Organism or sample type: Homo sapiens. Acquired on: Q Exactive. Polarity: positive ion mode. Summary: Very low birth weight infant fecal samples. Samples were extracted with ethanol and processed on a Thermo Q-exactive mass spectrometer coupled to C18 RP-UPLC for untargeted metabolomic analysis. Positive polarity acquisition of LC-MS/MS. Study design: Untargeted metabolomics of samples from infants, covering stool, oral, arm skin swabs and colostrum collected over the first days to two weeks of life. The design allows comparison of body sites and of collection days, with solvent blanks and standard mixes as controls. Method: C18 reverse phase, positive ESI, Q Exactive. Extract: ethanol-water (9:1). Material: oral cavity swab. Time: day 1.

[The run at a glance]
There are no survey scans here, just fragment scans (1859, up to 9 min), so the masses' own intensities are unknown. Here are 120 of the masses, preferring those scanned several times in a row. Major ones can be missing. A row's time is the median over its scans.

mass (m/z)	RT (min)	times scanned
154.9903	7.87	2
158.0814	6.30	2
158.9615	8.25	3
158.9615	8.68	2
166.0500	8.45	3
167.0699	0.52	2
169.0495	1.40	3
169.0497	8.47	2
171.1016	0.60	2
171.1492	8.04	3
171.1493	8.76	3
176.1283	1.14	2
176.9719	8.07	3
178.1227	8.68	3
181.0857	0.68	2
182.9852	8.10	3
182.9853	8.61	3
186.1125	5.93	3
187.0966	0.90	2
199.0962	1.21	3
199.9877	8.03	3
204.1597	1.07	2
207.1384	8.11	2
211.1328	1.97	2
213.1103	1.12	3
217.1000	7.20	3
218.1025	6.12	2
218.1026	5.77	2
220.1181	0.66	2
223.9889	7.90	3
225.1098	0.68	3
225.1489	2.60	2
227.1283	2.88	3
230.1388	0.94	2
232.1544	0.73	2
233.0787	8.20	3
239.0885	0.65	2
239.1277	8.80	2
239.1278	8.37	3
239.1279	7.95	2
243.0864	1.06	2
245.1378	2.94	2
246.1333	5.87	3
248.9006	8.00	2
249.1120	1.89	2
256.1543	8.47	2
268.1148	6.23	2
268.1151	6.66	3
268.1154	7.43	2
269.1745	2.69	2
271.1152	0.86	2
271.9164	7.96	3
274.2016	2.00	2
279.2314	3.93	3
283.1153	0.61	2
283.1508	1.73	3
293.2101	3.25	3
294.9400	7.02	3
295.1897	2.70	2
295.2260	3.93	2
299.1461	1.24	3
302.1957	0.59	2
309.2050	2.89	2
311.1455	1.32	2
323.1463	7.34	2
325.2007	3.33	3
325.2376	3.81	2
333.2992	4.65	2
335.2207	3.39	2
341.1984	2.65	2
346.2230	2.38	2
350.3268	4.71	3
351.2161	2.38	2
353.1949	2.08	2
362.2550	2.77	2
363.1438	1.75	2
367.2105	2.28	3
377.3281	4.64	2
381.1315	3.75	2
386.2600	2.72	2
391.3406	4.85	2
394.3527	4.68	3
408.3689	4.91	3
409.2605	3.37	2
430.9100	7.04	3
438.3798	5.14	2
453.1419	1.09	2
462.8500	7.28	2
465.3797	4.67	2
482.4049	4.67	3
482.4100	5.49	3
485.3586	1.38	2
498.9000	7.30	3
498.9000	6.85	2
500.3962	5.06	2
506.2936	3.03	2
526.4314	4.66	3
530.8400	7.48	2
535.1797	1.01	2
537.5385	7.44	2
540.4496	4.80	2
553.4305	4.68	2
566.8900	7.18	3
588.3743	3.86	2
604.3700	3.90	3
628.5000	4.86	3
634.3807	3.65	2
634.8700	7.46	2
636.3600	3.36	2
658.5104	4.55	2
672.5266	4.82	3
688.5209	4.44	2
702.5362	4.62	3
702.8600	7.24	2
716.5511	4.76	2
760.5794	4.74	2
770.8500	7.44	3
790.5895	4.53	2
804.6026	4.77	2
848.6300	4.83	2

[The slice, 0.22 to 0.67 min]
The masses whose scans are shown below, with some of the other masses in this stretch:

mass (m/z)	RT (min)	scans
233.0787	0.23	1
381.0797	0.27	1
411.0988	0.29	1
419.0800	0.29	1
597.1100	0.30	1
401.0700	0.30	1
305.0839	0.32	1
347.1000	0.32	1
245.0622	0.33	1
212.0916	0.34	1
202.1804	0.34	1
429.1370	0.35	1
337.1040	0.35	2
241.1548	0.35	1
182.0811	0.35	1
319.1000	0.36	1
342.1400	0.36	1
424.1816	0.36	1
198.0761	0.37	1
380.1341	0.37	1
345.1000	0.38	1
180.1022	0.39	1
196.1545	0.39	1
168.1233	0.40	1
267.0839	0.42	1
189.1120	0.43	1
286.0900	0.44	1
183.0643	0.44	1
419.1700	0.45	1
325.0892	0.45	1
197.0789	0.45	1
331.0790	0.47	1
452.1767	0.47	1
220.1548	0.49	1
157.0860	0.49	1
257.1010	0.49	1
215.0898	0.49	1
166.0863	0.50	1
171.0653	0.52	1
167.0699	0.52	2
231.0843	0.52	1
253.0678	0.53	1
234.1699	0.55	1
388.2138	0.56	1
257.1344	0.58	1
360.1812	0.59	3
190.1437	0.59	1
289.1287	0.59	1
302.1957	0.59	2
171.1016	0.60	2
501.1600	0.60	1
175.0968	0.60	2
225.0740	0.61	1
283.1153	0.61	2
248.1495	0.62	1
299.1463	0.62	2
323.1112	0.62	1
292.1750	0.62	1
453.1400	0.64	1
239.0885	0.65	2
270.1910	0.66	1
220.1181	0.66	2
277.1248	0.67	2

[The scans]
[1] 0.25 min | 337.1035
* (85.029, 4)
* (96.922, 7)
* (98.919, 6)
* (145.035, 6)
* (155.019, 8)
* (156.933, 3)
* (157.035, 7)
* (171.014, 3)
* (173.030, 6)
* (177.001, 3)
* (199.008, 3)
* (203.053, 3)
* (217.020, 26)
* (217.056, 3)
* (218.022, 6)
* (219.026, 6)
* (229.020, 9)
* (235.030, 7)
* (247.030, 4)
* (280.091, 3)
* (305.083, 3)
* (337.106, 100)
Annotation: Tentative composition C18H18NaO5+. A better scan would help confirm this.

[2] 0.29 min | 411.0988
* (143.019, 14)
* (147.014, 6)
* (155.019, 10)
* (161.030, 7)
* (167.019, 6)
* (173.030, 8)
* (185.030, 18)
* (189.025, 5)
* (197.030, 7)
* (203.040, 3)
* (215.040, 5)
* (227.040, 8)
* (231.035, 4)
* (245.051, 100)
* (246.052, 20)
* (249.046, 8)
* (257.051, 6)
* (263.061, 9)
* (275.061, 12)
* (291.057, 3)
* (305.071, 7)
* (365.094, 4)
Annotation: Candidate ion formulas, none certain: C12H19N4O12+ 0.21.

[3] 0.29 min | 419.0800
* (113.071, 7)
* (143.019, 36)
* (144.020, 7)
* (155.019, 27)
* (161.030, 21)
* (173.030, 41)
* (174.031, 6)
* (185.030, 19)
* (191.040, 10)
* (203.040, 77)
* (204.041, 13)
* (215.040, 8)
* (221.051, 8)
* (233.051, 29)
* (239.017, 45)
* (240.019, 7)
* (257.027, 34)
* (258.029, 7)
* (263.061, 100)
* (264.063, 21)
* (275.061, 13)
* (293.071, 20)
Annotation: Precursor loses C6H10O5 to 257.027, C6H12O6 to 239.017. Small ions: 113.071 C5H9N2O+.

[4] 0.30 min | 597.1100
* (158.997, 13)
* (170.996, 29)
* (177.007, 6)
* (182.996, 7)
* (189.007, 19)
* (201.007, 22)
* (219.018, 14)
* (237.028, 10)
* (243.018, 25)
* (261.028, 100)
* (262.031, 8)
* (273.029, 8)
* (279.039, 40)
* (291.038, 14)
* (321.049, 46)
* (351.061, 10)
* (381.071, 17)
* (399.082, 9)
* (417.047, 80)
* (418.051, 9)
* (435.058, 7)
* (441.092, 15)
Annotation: Precursor loses C6H12O6 to 417.047.

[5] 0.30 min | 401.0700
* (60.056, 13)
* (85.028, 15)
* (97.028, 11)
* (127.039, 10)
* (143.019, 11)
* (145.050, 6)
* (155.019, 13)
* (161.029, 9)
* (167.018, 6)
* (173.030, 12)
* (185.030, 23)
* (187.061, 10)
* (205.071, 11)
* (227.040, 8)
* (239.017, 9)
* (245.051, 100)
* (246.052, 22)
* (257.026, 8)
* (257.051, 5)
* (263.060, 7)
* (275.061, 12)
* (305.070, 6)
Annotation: Small ions: 85.028 C4H5O2+. Candidate ion formulas, none certain: C10H18N4O11P+ 0.10.

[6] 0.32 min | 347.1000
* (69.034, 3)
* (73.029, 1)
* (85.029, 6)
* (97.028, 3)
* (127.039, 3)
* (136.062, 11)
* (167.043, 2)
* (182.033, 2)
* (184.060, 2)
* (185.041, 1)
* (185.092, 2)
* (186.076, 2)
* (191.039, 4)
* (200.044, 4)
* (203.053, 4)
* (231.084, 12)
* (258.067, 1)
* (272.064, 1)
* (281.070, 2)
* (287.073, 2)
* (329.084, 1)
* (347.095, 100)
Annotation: Small ions: 85.029 C4H5O2+, 73.029 C3H5O2+.

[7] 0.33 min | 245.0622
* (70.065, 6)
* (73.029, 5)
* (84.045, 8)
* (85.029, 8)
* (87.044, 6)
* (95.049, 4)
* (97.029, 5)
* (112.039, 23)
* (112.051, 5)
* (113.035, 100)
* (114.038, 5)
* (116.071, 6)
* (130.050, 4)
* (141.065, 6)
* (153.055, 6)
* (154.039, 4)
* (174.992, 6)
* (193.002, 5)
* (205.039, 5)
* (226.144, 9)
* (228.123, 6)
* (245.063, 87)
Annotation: Tentative composition C8H14NaO7+. A better scan would help confirm this.

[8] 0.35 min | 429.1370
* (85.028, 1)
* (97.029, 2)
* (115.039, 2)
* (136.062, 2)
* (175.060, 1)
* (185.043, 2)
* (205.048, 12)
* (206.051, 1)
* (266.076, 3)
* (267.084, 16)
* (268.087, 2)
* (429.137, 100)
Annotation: Tentatively COc1cc(C(O)C(O)CO)cc(OC)c1OC1OC(CO)C(O)C(O)C1O or a related isomer (C17H26O11, [M+Na]+). (p = 0.69). Likely class: Organooxygen compounds.
Peak assignments:
429.137 C17H26NaO11+ precursor
267.084 C11H16NaO6+
266.076 C11H15NaO6+•
205.048 C9H10NaO4+
185.043 C6H10NaO5+
175.060 C7H11O5+
115.039 C5H7O3+
97.029 C5H5O2+
85.028 C4H5O2+

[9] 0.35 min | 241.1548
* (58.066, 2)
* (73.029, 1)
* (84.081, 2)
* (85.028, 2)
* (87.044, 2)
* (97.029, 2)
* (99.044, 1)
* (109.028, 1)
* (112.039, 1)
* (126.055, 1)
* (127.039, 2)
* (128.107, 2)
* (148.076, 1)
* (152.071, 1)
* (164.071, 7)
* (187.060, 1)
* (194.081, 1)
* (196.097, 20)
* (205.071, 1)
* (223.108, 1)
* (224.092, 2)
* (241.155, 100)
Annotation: Tentative composition C12H21N2O3+. (p = 0.78).
Peak assignments:
241.155 C12H21N2O3+ precursor
196.097 C10H14NO3+ loss of C2H7N
164.071 C9H10NO2+
152.071 C8H10NO2+ loss of C4H11NO
148.076 C9H10NO+
128.107 C7H14NO+
127.039 C6H7O3+
126.055 C6H8NO2+
112.039 C5H6NO2+
109.028 C6H5O2+
99.044 C5H7O2+
97.029 C5H5O2+
87.044 C4H7O2+
85.028 C4H5O2+
84.081 C5H10N+
58.066 C3H8N+

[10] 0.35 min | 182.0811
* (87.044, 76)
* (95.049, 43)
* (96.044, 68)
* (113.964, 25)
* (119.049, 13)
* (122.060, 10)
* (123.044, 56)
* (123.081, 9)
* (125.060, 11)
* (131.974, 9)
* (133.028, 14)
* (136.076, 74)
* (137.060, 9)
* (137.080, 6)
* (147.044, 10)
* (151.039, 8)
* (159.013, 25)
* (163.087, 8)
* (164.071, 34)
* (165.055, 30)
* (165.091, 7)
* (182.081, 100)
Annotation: [M+H]+ of C9H11NO3; best candidate, uncertain: Tyrosine, NC(Cc1ccc(O)cc1)C(=O)O. (p = 0.65).
Chance of each structure for C9H11NO3 [M+H]+:
0.65 Tyrosine, NC(Cc1ccc(O)cc1)C(=O)O
0.35 not listed
Peak assignments:
182.081 C9H12NO3+ precursor
165.055 C9H9O3+ loss of NH3
164.071 C9H10NO2+ loss of H2O
151.039 C8H7O3+ loss of CH5N
147.044 C9H7O2+ loss of H2O + NH3
137.060 C8H9O2+ loss of CH3NO
136.076 C8H10NO+ loss of CH2O2
133.028 C8H5O2+
125.060 C7H9O2+ loss of C2H3NO
123.044 C7H7O2+ loss of C2H5NO
122.060 C7H8NO+ loss of C2H4O2
119.049 C8H7O+ loss of CH5NO2
96.044 C5H6NO+ loss of C4H6O2
95.049 C6H7O+ loss of C3H5NO2
87.044 C4H7O2+ loss of C5H5NO

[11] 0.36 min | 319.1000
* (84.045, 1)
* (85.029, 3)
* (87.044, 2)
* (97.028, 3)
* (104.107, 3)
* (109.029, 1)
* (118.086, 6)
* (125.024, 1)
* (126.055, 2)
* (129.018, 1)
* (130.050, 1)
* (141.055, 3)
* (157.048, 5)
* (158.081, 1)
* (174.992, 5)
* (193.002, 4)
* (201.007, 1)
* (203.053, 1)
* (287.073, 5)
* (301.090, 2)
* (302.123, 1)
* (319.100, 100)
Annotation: Precursor loses H2O to 301.090, CH4O to 287.073, C6H10O5 to 157.048. Small ions: 130.050 C5H8NO3+, 118.086 C5H12NO2+, 104.107 C5H14NO+, 87.044 C4H7O2+, 85.029 C4H5O2+, 84.045 C4H6NO+. Possible markers: 104.107 (choline), 84.045 (glutamate or glutamine fragment).

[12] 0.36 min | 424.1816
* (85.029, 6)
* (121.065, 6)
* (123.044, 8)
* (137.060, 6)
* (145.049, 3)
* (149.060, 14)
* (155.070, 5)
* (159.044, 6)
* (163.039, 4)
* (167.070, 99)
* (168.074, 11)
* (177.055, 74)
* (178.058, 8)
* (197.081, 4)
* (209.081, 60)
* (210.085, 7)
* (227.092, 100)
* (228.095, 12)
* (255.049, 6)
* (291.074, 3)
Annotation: Elutes with scan 8, and the two masses fit one molecule, C17H26O11, as [M+Na]+ there and [M+NH4]+ here. The ion is then C17H30NO11+.
Chance of each structure for C17H26O11 [M+NH4]+:
0.15 COc1cc(C(O)C(O)CO)cc(OC)c1OC1OC(CO)C(O)C(O)C1O
0.13 COc1cc(C(O)C(CO)OC2OC(CO)C(O)C(O)C2O)cc(OC)c1O
0.12 COc1cc(C(OC2OC(CO)C(O)C(O)C2O)C(O)CO)cc(OC)c1O
0.03 COc1cc(C(O)C(O)COC2OC(CO)C(O)C(O)C2O)cc(OC)c1O
0.57 not listed
Peak assignments:
227.092 C11H15O5+
209.081 C11H13O4+
177.055 C10H9O3+
167.070 C9H11O3+
159.044 C10H7O2+
155.070 C8H11O3+
149.060 C9H9O2+
137.060 C8H9O2+
123.044 C7H7O2+
121.065 C8H9O+
85.029 C4H5O2+

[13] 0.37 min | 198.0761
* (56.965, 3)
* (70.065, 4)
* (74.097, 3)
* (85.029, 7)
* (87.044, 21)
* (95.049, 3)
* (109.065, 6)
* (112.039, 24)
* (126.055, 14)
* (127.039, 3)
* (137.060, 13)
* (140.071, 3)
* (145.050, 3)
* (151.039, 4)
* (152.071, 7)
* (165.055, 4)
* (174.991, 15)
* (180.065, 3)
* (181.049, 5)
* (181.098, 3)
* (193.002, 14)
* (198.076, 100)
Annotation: Probably not a sample metabolite as such: calcium adduct ion, CaC3H16N3O4+. (p = 0.56)

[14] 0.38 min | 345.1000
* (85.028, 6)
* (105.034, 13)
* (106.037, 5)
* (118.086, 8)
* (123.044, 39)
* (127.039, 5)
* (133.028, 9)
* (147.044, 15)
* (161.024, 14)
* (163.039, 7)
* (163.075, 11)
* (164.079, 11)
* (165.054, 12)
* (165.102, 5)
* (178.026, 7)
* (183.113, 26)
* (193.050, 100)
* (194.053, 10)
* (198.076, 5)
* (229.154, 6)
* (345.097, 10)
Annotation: Small ions: 118.086 C5H12NO2+, 85.028 C4H5O2+.

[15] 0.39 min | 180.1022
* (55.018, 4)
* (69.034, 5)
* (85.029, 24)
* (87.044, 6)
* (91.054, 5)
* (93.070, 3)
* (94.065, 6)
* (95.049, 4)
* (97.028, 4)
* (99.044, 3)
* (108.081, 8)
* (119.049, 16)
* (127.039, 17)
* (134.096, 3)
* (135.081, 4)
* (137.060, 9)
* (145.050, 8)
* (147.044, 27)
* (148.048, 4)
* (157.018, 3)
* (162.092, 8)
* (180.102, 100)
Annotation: Precursor loses H2O to 162.092, CH2O2 to 134.096. Small ions: 134.096 C9H12N+, 108.081 C7H10N+, 94.065 C6H8N+, 93.070 C7H9+, 91.054 C7H7+, 87.044 C4H7O2+, 85.029 C4H5O2+, 55.018 C3H3O+. Possible markers: 91.054 (benzyl or tropylium).

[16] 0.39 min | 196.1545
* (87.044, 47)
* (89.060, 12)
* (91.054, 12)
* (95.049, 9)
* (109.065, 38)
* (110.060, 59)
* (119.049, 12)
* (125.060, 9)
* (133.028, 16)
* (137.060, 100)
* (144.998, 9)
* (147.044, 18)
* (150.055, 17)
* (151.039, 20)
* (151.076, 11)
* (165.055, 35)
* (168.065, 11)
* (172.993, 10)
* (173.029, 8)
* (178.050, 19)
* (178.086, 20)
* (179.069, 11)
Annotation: Ion formula C8H22NO4+; adduct and structure open. A better scan would help confirm this. Some main peaks are unassigned, so the spectrum may be mixed.

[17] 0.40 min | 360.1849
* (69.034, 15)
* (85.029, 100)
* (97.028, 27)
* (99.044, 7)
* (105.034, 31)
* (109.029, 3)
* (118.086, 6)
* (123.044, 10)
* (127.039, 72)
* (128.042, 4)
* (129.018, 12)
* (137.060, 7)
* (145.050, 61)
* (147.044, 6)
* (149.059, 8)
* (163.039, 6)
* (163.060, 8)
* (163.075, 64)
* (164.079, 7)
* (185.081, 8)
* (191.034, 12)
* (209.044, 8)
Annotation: C13H30NO10+; most likely C13H26O10 as [M+NH4]+. No structure assigned. A better scan would help confirm this. (p = 0.73).
Peak assignments:
191.034 C10H7O4+
185.081 C9H13O4+
163.075 C10H11O2+
163.060 C6H11O5+
163.039 C9H7O3+
149.059 C9H9O2+
147.044 C9H7O2+
145.050 C6H9O4+
137.060 C8H9O2+
129.018 C5H5O4+
127.039 C6H7O3+
123.044 C7H7O2+
105.034 C7H5O+
99.044 C5H7O2+
97.028 C5H5O2+
85.029 C4H5O2+
69.034 C4H5O+

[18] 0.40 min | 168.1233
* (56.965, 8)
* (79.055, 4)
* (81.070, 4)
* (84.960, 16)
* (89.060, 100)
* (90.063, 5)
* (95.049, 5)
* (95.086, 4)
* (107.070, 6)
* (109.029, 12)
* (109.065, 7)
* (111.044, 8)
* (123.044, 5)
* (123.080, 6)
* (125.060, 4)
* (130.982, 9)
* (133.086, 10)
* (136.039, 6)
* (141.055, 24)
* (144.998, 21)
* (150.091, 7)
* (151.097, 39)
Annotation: [M+NH4]+ of C6H14O4; best candidate, uncertain: Triethylene glycol, OCCOCCOCCO. (p = 0.68).
Chance of each structure for C6H14O4 [M+NH4]+:
0.68 Triethylene glycol, OCCOCCOCCO
0.32 not listed
Peak assignments:
151.097 C6H15O4+ loss of NH3
133.086 C6H13O3+ loss of H2O + NH3
107.070 C4H11O3+ loss of C2H7NO
89.060 C4H9O2+

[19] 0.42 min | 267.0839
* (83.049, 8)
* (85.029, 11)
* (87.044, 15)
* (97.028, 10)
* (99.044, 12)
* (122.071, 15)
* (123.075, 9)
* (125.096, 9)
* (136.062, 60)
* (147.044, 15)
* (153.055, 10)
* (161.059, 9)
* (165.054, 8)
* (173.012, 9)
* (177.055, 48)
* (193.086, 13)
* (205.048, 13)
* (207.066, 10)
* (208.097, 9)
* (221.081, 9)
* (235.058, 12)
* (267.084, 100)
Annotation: Tentative composition C11H16NaO6+. A better scan would help confirm this. (p = 0.74).
Peak assignments:
267.084 C11H16NaO6+ precursor
235.058 C10H12NaO5+ loss of CH4O
207.066 C11H11O4+
205.048 C9H10NaO4+ loss of C2H6O2
193.086 C11H13O3+
177.055 C10H9O3+
165.054 C9H9O3+
161.059 C10H9O2+
153.055 C8H9O3+
147.044 C9H7O2+
99.044 C5H7O2+
97.028 C5H5O2+
87.044 C4H7O2+
85.029 C4H5O2+
83.049 C5H7O+

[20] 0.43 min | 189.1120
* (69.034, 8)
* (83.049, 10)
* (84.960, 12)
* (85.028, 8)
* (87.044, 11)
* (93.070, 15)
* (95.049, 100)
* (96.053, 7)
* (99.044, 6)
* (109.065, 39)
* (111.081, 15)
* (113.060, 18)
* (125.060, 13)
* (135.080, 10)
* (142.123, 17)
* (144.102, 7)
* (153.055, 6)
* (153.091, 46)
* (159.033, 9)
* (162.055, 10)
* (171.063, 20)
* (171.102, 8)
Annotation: C9H17O4+; most likely C9H16O4 as [M+H]+. No structure assigned. (p = 0.81).
Peak assignments:
171.102 C9H15O3+ loss of H2O
153.091 C9H13O2+ loss of 2 H2O
125.060 C7H9O2+
113.060 C6H9O2+ loss of C3H8O2
111.081 C7H11O+ loss of C2H6O3
109.065 C7H9O+
99.044 C5H7O2+ loss of C4H10O2
95.049 C6H7O+
93.070 C7H9+
87.044 C4H7O2+
85.028 C4H5O2+
83.049 C5H7O+
69.034 C4H5O+

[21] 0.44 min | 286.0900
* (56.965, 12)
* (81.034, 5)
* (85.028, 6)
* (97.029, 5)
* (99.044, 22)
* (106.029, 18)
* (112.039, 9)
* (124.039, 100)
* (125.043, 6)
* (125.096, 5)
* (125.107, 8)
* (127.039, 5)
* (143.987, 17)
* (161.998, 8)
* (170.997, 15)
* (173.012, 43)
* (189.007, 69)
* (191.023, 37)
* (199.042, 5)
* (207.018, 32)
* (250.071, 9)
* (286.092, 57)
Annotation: Tentative composition C12H16NO7+. A better scan would help confirm this. (p = 0.83).
Chance of each structure for C12H15NO7 [M+H]+:
0.18 Buchananine, O=C(OCC1OC(O)C(O)C(O)C1O)c1cccnc1
0.04 O=CC(O)C(O)C(O)C(O)COC(=O)c1ccncc1
0.04 O=CC(O)C(O)C(O)C(O)COC(=O)c1cccnc1
0.74 not listed
Peak assignments:
286.092 C12H16NO7+ precursor
250.071 C12H12NO5+ loss of 2 H2O
207.018 C9H5NO5+•
191.023 C9H5NO4+•
127.039 C6H7O3+
124.039 C6H6NO2+
112.039 C5H6NO2+
106.029 C6H4NO+
99.044 C5H7O2+
97.029 C5H5O2+
85.028 C4H5O2+
81.034 C5H5O+

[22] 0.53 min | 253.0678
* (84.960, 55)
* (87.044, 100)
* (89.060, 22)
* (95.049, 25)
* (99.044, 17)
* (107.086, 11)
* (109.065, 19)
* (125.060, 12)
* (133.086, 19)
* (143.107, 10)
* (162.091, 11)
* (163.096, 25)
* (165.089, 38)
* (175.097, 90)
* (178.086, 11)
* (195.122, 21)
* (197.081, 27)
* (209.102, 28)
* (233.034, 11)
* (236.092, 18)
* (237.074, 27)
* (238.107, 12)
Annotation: Tentative composition C10H14NaO6+. Another ion of the same compound would help confirm this. (p = 0.76).
Peak assignments:
165.089 C8H14NaO2+ loss of C2O4
133.086 C6H13O3+
125.060 C7H9O2+
109.065 C7H9O+
107.086 C8H11+
99.044 C5H7O2+
95.049 C6H7O+
89.060 C4H9O2+
87.044 C4H7O2+

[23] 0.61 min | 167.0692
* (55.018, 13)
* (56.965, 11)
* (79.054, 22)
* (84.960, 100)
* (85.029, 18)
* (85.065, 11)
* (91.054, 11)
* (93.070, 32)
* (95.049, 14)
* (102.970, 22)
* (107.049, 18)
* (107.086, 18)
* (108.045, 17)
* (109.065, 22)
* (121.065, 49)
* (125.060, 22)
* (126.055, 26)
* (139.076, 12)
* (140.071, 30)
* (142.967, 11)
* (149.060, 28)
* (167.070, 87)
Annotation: Ion formula C9H11O3+; adduct and structure open. May be an in-source fragment. (p = 0.92).
Peak assignments:
167.070 C9H11O3+ precursor
149.060 C9H9O2+ loss of H2O
139.076 C8H11O2+ loss of CO
125.060 C7H9O2+ loss of C2H2O
121.065 C8H9O+ loss of CH2O2
109.065 C7H9O+ loss of C2H2O2
107.049 C7H7O+ loss of C2H4O2
95.049 C6H7O+ loss of C3H4O2
93.070 C7H9+ loss of C2H2O3
91.054 C7H7+ loss of C2H4O3
85.065 C5H9O+ loss of C4H2O2
85.029 C4H5O2+ loss of C5H6O
79.054 C6H7+ loss of C3H4O3
55.018 C3H3O+

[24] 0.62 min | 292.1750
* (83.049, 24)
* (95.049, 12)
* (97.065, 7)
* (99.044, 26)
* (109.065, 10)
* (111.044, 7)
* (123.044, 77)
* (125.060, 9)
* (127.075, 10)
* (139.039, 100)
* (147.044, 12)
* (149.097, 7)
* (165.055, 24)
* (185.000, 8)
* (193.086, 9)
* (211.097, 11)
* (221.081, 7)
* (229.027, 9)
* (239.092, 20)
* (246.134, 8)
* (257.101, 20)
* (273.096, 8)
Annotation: Small ions: 149.097 C10H13O+.

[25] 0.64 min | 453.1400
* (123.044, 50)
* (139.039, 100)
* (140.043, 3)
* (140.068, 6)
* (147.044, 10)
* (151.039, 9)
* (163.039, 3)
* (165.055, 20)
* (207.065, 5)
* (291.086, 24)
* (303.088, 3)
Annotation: Tentatively Catechin 7-O-glucopyranoside, OCC1OC(Oc2cc(O)c3c(c2)OC(c2ccc(O)c(O)c2)C(O)C3)C(O)C(O)C1O or a related isomer (C21H24O11, [M+H]+). (p = 0.50).
Peak assignments:
291.086 C15H15O6+
207.065 C11H11O4+
165.055 C9H9O3+
151.039 C8H7O3+
147.044 C9H7O2+
139.039 C7H7O3+
123.044 C7H7O2+

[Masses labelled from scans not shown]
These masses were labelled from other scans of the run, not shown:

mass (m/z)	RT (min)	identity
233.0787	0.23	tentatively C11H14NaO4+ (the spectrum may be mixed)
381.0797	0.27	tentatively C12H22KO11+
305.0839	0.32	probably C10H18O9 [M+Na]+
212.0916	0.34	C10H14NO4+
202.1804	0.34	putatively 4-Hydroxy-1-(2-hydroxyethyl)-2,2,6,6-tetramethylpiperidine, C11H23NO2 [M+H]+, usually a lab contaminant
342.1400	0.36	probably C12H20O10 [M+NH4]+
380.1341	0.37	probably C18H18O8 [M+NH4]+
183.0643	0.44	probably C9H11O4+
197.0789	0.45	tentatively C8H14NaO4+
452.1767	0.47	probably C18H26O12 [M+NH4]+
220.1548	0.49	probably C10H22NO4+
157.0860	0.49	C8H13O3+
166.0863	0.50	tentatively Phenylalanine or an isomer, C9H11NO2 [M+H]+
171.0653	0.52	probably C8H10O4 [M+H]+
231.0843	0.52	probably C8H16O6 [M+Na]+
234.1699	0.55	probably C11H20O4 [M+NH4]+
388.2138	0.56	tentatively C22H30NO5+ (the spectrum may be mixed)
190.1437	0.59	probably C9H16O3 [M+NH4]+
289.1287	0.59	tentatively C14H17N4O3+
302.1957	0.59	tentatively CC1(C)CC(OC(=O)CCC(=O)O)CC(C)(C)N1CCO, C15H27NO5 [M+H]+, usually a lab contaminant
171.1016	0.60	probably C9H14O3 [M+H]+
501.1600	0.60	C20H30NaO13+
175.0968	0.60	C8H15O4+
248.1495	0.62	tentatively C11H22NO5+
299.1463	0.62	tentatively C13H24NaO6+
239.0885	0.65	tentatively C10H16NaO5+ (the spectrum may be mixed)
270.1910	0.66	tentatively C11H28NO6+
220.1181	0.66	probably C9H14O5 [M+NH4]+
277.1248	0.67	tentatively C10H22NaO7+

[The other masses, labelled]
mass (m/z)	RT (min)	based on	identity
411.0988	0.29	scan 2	not assigned
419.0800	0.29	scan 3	not assigned
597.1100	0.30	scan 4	not assigned
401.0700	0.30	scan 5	not assigned
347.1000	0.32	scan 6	not assigned
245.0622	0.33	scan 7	tentatively C8H14NaO7+
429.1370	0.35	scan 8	tentatively COc1cc(C(O)C(O)CO)cc(OC)c1OC1OC(CO)C(O)C(O)C1O or an isomer, C17H26O11 [M+Na]+
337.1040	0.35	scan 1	tentatively C18H18NaO5+
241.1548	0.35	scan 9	tentatively C12H21N2O3+
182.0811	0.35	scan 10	tentatively Tyrosine, C9H11NO3 [M+H]+
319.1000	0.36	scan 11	not assigned
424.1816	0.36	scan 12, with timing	probably [M+NH4]+ of the molecule that gives 429.1370 (C17H26O11)
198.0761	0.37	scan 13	probably a calcium adduct ion
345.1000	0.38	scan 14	not assigned
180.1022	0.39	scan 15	not assigned
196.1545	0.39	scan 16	probably C8H22NO4+ (the spectrum may be mixed)
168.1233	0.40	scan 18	tentatively Triethylene glycol, C6H14O4 [M+NH4]+, usually a lab contaminant
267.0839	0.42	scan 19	tentatively C11H16NaO6+
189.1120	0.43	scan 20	probably C9H16O4 [M+H]+
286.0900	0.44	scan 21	tentatively C12H16NO7+
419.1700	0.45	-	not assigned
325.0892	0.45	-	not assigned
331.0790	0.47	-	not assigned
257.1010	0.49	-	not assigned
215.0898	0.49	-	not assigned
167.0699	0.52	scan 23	C9H11O3+
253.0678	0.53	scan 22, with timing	tentatively C10H14NaO6+, though it may just be [M+2Na-H]+ of the molecule that gives 231.0843 (C8H16O6)
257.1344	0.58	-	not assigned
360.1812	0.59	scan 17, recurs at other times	probably C13H26O10 [M+NH4]+ (perhaps background, or a peak's tail)
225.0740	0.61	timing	probably [M+Na]+ of the molecule that gives 220.1181 (C9H14O5)
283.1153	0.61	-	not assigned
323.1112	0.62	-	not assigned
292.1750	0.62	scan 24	not assigned
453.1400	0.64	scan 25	tentatively Catechin 7-O-glucopyranoside or an isomer, C21H24O11 [M+H]+

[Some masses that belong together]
- At 0.35 min, 2 masses probably come from one molecule, tentatively COc1cc(C(O)C(O)CO)cc(OC)c1OC1OC(CO)C(O)C(O)C1O or an isomer (C17H26O11): 429.1370 [M+Na]+ and 424.1816 [M+NH4]+.
- At 0.66 min, 2 masses probably come from one molecule, C9H14O5: 220.1181 [M+NH4]+ and 225.0740 [M+Na]+.